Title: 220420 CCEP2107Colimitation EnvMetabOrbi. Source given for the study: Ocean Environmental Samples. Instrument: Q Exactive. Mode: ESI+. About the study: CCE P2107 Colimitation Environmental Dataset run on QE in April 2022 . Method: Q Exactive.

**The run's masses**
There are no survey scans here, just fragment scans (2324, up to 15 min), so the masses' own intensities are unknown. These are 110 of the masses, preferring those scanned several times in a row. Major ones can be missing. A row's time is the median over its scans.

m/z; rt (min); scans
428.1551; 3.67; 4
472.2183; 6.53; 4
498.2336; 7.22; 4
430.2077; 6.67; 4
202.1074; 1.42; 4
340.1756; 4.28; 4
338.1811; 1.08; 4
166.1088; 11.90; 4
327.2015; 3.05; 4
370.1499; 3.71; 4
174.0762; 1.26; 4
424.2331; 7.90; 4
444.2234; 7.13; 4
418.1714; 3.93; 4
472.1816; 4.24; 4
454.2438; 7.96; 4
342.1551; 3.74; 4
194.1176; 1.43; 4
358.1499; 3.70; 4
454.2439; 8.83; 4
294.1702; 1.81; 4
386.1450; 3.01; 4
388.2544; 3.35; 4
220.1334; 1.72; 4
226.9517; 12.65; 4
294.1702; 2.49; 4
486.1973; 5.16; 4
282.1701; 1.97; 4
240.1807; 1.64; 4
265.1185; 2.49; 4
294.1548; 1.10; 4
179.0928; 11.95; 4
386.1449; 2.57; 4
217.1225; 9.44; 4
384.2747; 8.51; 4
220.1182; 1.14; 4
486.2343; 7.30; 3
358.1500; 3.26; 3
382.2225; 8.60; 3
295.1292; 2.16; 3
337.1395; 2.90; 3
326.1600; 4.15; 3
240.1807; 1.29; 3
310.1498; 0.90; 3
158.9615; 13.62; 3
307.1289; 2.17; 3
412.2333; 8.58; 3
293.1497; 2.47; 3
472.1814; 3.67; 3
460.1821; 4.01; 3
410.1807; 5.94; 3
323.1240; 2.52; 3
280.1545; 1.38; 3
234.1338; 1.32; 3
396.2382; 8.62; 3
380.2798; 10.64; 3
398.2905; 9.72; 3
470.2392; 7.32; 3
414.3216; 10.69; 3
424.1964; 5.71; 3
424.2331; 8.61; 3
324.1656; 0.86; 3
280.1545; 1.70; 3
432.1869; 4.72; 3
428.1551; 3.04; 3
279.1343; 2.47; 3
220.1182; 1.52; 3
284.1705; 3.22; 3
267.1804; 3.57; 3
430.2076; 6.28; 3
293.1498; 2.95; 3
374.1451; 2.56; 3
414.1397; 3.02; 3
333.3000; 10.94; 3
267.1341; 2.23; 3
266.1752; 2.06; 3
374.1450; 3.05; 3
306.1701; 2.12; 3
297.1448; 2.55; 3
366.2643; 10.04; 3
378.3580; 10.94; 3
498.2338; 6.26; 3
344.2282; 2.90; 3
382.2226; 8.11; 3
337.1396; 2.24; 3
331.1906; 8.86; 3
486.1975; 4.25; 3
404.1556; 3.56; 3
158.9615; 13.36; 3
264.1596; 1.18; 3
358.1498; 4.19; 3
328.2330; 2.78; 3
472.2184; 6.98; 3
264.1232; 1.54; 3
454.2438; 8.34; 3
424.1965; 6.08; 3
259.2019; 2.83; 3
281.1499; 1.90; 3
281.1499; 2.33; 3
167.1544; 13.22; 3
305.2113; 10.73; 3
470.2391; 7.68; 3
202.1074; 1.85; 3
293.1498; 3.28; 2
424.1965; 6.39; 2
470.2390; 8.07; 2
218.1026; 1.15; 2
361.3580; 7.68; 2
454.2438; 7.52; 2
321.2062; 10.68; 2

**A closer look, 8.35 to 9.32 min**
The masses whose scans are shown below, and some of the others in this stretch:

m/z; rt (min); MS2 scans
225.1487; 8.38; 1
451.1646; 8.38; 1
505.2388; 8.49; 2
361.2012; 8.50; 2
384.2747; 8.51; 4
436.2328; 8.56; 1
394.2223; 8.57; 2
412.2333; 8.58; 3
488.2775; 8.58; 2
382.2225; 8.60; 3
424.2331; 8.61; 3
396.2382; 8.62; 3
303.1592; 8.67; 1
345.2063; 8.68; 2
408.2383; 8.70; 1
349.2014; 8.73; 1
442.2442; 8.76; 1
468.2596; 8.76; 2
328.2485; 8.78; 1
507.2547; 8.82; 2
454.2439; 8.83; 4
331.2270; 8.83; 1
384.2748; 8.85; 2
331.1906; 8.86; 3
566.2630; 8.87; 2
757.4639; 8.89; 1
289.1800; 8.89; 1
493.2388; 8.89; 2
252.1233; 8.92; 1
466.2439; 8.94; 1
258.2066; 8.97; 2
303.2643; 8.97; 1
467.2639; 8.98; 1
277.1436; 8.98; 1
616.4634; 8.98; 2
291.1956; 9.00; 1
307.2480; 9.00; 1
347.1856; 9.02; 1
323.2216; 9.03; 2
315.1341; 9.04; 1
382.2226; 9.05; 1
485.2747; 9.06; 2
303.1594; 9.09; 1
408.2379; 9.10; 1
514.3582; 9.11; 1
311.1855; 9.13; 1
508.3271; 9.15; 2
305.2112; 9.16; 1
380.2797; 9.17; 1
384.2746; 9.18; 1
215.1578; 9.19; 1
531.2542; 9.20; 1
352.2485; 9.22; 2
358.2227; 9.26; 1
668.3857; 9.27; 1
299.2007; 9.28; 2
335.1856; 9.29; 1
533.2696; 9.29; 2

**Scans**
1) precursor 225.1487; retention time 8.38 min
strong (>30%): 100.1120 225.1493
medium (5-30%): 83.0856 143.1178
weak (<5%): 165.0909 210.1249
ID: Composition C13H21O3+; not identified further. A better scan would help confirm this.

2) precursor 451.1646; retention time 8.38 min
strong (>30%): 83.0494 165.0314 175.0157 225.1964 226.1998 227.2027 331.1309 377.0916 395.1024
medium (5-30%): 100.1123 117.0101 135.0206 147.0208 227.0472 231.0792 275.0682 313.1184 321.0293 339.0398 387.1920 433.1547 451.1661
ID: Ion formula probably C19H33O8P2+.
Peaks: 451.1661 = precursor; 433.1547 = C19H31O7P2+; 395.1024 = C15H25O8P2+; 377.0916 = C15H23O7P2+; 339.0398 = C11H17O8P2+; 321.0293 = C11H15O7P2+; 231.0792 = C10H16O4P+; 227.0472 = C10H12O4P+; 175.0157 = C6H8O4P+; 165.0314 = C5H10O4P+; 147.0208 = C5H8O3P+; 135.0206 = C4H8O3P+; 83.0494 = C5H7O+

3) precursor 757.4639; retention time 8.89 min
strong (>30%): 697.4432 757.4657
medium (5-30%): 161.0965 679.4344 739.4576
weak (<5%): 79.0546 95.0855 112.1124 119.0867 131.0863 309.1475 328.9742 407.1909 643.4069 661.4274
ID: Ion C42H65N2O10+, likely [M+H]+ of C42H64N2O10; structure open.
Peaks: 757.4657 = precursor; 697.4432 = C40H61N2O8+; 643.4069 = C37H57NO8+•; 407.1909 = C18H31O10+; 161.0965 = C11H13O+; 131.0863 = C10H11+; 112.1124 = C7H14N+; 95.0855 = C7H11+; 79.0546 = C6H7+
Possible structures for C42H64N2O10 [M+H]+ (probability): CNCCNCC1(O)C2OC(=O)C=C2C2C(CC3(O)C2(C)CCC2C3(O)CC3CC(C(C)C4CCCC4)CCC4C(O)CCC2(C=O)C34OC(C)=O)C1O (in silico) (5%); CNCCNCC1(O)C2OC(=O)C=C2C2C(CC3(OC(C)=O)C2(C)CCC2C3(O)CC3CC(C(C)C4CCCC4)CCC4C(O)CCC2(C=O)C34O)C1O (in silico) (3%); CNCCNCC1(O)C2OC(=O)C=C2C2C(CC3(O)C2(C)CCC2C3(O)CC3CC(C(C)C4CCCC4)CCC4C(OC(C)=O)CCC2(C=O)C34O)C1O (in silico) (3%); none of these (89%)

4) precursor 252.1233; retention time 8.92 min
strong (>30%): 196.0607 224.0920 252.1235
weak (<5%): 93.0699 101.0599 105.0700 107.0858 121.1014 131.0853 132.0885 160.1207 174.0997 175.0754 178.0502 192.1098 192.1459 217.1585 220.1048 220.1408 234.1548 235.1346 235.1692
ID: Likely CCOC(=O)c1cc(C(=O)OCC)c(C)nc1C (C13H17NO4, [M+H]+). Likely class: Pyridines and derivatives.
Peaks: 252.1235 = precursor; 224.0920 = C11H14NO4+; 196.0607 = C9H10NO4+
Possible structures for C13H17NO4 [M+H]+ (probability): CCOC(=O)c1cc(C(=O)OCC)c(C)nc1C (71%); diethyl 2-ethylpyridine-3,5-dicarboxylate, CCOC(=O)c1cnc(CC)c(C(=O)OCC)c1 (8%); none of these (21%)

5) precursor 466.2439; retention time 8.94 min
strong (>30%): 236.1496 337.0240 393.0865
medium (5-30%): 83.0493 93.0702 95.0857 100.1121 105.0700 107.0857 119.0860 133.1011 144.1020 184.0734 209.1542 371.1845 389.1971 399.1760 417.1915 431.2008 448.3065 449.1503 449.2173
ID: Ion formula probably C24H36NO8+.

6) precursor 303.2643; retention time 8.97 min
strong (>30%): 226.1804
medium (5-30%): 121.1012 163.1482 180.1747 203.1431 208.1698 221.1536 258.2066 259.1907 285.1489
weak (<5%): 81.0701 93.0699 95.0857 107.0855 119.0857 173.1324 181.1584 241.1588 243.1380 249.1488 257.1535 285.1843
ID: Ion formula probably C16H35N2O3+.
Peaks: 258.2066 = C14H28NO3+; 226.1804 = C13H24NO2+; 208.1698 = C13H22NO+; 163.1482 = C12H19+; 121.1012 = C9H13+; 95.0857 = C7H11+; 81.0701 = C6H9+

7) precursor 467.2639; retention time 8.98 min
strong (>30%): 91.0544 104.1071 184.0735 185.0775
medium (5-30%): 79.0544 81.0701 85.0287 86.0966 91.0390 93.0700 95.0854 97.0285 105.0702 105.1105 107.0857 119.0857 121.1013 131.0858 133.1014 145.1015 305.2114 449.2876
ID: Losses from the precursor: C6H10O5 to 305.2114. Small ions: 145.1015 C11H13+, 133.1014 C10H13+, 131.0858 C10H11+, 121.1013 C9H13+, 119.0857 C9H11+, 107.0857 C8H11+, 105.0702 C8H9+, 104.1071 C5H14NO+, 97.0285 C5H5O2+, 95.0854 C7H11+, 93.0700 C7H9+, 91.0544 C7H7+, 91.0390 C3H7O3+, 86.0966 C5H12N+, 85.0287 C4H5O2+, 81.0701 C6H9+, 79.0544 C6H7+.

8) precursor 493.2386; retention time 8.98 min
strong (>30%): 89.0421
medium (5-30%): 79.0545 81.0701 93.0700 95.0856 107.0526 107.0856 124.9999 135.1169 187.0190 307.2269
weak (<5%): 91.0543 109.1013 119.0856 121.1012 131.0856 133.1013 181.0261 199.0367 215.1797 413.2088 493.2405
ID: Small ions: 135.1169 C10H15+, 107.0856 C8H11+, 95.0856 C7H11+, 93.0700 C7H9+, 81.0701 C6H9+, 79.0545 C6H7+.

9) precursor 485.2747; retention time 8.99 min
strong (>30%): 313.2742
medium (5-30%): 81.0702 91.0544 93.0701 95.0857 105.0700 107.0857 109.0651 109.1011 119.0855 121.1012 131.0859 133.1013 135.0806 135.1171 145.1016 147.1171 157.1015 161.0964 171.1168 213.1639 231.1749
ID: Tentatively the lipid MGMG 16:4 (C25H40O9, [M+H]+). A better scan would help confirm this.
Peaks: 313.2742 = C19H37O3+; 231.1749 = C16H23O+; 213.1639 = C16H21+; 171.1168 = C13H15+; 161.0964 = C11H13O+; 157.1015 = C12H13+; 147.1171 = C11H15+; 145.1016 = C11H13+; 135.1171 = C10H15+; 135.0806 = C9H11O+; 133.1013 = C10H13+; 131.0859 = C10H11+; 121.1012 = C9H13+; 119.0855 = C9H11+; 109.1011 = C8H13+; 109.0651 = C7H9O+; 107.0857 = C8H11+; 105.0700 = C8H9+; 95.0857 = C7H11+; 93.0701 = C7H9+; 91.0544 = C7H7+; 81.0702 = C6H9+

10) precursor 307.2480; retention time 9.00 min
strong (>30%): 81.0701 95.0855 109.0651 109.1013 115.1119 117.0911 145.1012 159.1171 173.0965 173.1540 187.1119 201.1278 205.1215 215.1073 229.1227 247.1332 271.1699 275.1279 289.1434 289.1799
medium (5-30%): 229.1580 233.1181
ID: Ion C16H35O5+, likely [M+H]+ of C16H34O5; structure open. Much of the strong signal is not assigned to this ion.

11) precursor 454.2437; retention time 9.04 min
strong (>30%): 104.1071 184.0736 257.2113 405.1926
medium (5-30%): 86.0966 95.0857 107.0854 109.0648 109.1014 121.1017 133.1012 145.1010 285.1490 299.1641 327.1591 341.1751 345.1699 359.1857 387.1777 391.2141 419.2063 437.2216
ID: Losses from the precursor: H2O + NH3 to 419.2063. Small ions: 145.1010 C11H13+, 133.1012 C10H13+, 121.1017 C9H13+, 109.1014 C8H13+, 109.0648 C7H9O+, 107.0854 C8H11+, 104.1071 C5H14NO+, 95.0857 C7H11+, 86.0966 C5H12N+. Ranked ion formulas (unconfirmed): C23H36NO8+, score 0.48.

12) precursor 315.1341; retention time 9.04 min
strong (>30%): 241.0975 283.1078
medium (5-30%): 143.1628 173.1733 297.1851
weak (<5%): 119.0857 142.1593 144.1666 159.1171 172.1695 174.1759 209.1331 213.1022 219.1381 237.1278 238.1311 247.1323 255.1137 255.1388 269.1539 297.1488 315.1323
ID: Ion C17H19N2O4+, likely [M+H]+ of C17H18N2O4; structure open. A better scan would help confirm this.
Peaks: 315.1323 = precursor; 283.1078 = C16H15N2O3+; 255.1137 = C15H15N2O2+; 241.0975 = C14H13N2O2+

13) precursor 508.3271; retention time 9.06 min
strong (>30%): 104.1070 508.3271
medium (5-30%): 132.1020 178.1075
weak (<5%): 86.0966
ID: [M+H]+ of C28H45NO7; probably CCC=CCC=CCC=CCC=CCC=CCC(=O)OCC(O)COC(OCC[N+](C)(C)C)C(=O)[O-] or a near isomer.
Peaks: 508.3271 = precursor; 178.1075 = C7H16NO4+; 132.1020 = C6H14NO2+; 104.1070 = C5H14NO+; 86.0966 = C5H12N+

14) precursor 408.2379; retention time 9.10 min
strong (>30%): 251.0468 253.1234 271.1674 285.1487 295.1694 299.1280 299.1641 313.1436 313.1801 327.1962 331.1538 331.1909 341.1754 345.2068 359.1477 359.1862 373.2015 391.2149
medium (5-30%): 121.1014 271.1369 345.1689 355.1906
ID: Composition C22H34NO6+; not identified further.
Peaks: 373.2015 = C22H29O5+; 359.1862 = C21H27O5+; 355.1906 = C22H27O4+; 345.2068 = C21H29O4+; 341.1754 = C21H25O4+; 331.1909 = C20H27O4+; 331.1538 = C19H23O5+; 327.1962 = C21H27O3+; 313.1801 = C20H25O3+; 313.1436 = C19H21O4+; 299.1641 = C19H23O3+; 295.1694 = C20H23O2+; 121.1014 = C9H13+

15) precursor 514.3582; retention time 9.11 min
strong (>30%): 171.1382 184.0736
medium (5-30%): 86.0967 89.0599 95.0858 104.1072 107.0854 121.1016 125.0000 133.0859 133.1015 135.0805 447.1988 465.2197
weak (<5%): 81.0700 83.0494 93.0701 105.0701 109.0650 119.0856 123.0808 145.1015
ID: Small ions: 171.1382 C10H19O2+, 135.0805 C9H11O+, 133.1015 C10H13+, 133.0859 C6H13O3+, 121.1016 C9H13+, 107.0854 C8H11+, 104.1072 C5H14NO+, 95.0858 C7H11+, 89.0599 C4H9O2+, 86.0967 C5H12N+.

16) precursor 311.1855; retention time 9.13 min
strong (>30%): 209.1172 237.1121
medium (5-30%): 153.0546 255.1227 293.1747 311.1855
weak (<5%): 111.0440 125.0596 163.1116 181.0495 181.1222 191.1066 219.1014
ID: Ion C17H27O5+, likely [M+H]+ of C17H26O5; structure open.
Peaks: 311.1855 = precursor; 293.1747 = C17H25O4+; 255.1227 = C13H19O5+; 237.1121 = C13H17O4+; 209.1172 = C12H17O3+; 191.1066 = C12H15O2+; 181.0495 = C9H9O4+; 153.0546 = C8H9O3+; 111.0440 = C6H7O2+

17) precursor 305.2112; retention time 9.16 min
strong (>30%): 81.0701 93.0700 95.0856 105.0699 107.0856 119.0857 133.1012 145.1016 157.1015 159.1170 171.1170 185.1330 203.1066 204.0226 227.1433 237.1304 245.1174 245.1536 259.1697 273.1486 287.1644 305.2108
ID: Composition C19H29O3+; not identified further.
Peaks: 305.2108 = precursor; 259.1697 = C17H23O2+; 245.1536 = C16H21O2+; 227.1433 = C16H19O+; 203.1066 = C13H15O2+; 185.1330 = C14H17+; 171.1170 = C13H15+; 159.1170 = C12H15+; 157.1015 = C12H13+; 145.1016 = C11H13+; 133.1012 = C10H13+; 119.0857 = C9H11+; 107.0856 = C8H11+; 105.0699 = C8H9+; 95.0856 = C7H11+; 93.0700 = C7H9+; 81.0701 = C6H9+

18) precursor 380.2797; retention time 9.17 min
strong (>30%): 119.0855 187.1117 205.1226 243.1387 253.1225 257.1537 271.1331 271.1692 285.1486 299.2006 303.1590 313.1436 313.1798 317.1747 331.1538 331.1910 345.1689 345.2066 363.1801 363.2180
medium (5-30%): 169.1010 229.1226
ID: Composition C22H38NO4+; not identified further. A better scan would help confirm this. Much of the strong signal is not assigned to this ion.

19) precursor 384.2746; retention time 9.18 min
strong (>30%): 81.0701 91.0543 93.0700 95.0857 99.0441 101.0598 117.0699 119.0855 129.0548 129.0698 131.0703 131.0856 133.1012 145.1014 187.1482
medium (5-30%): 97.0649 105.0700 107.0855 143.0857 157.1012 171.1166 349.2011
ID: Tentatively the lipid FA 20:4;O3 methyl ester (C21H34O5, [M+NH4]+).
Peaks: 187.1482 = C14H19+; 171.1166 = C13H15+; 157.1012 = C12H13+; 145.1014 = C11H13+; 143.0857 = C11H11+; 133.1012 = C10H13+; 131.0856 = C10H11+; 131.0703 = C6H11O3+; 129.0698 = C10H9+; 129.0548 = C6H9O3+; 119.0855 = C9H11+; 117.0699 = C9H9+; 107.0855 = C8H11+; 105.0700 = C8H9+; 101.0598 = C5H9O2+; 99.0441 = C5H7O2+; 97.0649 = C6H9O+; 95.0857 = C7H11+; 93.0700 = C7H9+; 91.0543 = C7H7+; 81.0701 = C6H9+

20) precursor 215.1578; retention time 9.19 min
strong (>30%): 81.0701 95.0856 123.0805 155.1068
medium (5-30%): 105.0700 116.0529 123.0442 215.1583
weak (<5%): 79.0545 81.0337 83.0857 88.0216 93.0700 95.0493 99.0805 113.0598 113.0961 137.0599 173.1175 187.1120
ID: Ion C11H23N2S+, likely [M+H]+ of C11H22N2S; structure open.
Peaks: 215.1583 = precursor; 116.0529 = C5H10NS+; 105.0700 = C8H9+; 95.0856 = C7H11+; 81.0701 = C6H9+

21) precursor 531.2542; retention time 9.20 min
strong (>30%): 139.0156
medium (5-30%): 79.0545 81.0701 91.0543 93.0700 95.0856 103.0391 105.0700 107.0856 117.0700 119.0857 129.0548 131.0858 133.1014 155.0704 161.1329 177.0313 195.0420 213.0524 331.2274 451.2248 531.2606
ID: Small ions: 161.1329 C12H17+, 155.0704 C8H11O3+, 133.1014 C10H13+, 131.0858 C10H11+, 129.0548 C6H9O3+, 119.0857 C9H11+, 117.0700 C9H9+, 107.0856 C8H11+, 105.0700 C8H9+, 103.0391 C4H7O3+, 95.0856 C7H11+, 93.0700 C7H9+, 91.0543 C7H7+, 81.0701 C6H9+, 79.0545 C6H7+. Ranked ion formulas (unconfirmed): C26H44O7PS+, score 0.10.

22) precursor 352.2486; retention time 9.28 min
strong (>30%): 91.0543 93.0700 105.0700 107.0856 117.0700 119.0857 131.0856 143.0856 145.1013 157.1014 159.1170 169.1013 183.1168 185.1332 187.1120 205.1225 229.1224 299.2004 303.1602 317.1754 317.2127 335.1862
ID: Ion C20H34NO4+, likely [M+NH4]+ of C20H30O4; structure open.
Peaks: 299.2004 = C20H27O2+; 205.1225 = C13H17O2+; 187.1120 = C13H15O+; 185.1332 = C14H17+; 183.1168 = C14H15+; 169.1013 = C13H13+; 159.1170 = C12H15+; 157.1014 = C12H13+; 145.1013 = C11H13+; 143.0856 = C11H11+; 131.0856 = C10H11+; 119.0857 = C9H11+; 117.0700 = C9H9+; 107.0856 = C8H11+; 105.0700 = C8H9+; 93.0700 = C7H9+; 91.0543 = C7H7+

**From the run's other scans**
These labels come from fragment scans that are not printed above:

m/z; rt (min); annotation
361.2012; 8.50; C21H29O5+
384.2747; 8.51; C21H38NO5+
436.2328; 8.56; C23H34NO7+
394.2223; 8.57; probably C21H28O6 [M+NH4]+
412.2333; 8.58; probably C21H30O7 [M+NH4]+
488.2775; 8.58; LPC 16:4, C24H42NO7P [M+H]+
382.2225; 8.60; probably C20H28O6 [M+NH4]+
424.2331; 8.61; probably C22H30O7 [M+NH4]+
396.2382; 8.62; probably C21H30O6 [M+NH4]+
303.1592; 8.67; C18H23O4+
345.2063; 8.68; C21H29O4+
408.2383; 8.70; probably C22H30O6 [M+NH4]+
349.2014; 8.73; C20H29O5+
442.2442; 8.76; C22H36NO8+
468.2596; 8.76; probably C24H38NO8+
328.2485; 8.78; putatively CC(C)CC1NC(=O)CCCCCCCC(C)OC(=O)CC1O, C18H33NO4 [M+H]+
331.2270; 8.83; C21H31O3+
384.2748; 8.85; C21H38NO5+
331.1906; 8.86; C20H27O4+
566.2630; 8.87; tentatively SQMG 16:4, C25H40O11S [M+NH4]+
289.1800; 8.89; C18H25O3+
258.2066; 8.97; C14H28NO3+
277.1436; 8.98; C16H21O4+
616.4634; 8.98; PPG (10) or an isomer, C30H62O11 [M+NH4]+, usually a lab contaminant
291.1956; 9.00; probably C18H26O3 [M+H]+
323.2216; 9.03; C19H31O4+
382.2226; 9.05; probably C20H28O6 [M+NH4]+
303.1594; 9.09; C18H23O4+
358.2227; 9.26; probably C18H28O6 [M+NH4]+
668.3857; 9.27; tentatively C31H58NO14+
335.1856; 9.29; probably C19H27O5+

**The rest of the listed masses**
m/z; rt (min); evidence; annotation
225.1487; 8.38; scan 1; probably C13H21O3+
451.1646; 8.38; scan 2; tentatively C19H33O8P2+
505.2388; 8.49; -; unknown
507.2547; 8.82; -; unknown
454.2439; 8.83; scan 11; unknown
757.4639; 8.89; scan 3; probably C42H64N2O10 [M+H]+
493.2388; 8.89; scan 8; unknown
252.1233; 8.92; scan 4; likely CCOC(=O)c1cc(C(=O)OCC)c(C)nc1C, C13H17NO4 [M+H]+
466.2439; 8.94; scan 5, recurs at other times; tentatively C24H36NO8+ (perhaps background, or a peak's tail)
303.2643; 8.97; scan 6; tentatively C16H35N2O3+
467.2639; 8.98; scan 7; unknown
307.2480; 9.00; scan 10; probably C16H34O5 [M+H]+ (the spectrum may be mixed)
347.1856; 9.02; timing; probably [M+H-H2O]+ of the molecule that gives 382.2226 (C20H28O6)
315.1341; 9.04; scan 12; probably C17H18N2O4 [M+H]+
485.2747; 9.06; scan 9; tentatively MGMG 16:4, C25H40O9 [M+H]+
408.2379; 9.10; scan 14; C22H34NO6+
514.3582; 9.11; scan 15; unknown
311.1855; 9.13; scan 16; probably C17H26O5 [M+H]+
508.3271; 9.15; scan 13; likely CCC=CCC=CCC=CCC=CCC=CCC(=O)OCC(O)COC(OCC[N+](C)(C)C)C(=O)[O-] or an isomer, C28H45NO7 [M+H]+
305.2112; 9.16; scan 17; C19H29O3+
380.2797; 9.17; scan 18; probably C22H38NO4+ (the spectrum may be mixed)
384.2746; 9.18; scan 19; tentatively FA 20:4;O3 methyl ester, C21H34O5 [M+NH4]+
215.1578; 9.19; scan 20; probably C11H22N2S [M+H]+
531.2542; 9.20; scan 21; unknown
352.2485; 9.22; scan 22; probably C20H30O4 [M+NH4]+
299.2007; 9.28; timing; probably [M+H-2H2O]+ of the molecule that gives 352.2485 (C20H30O4)
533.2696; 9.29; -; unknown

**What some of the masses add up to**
- At 9.05 min, 2 masses probably come from one molecule, C20H28O6: 382.2226 [M+NH4]+ and 347.1856 [M+H-H2O]+.
- At 9.22 min, 2 masses probably come from one molecule, C20H30O4: 352.2485 [M+NH4]+ and 299.2007 [M+H-2H2O]+.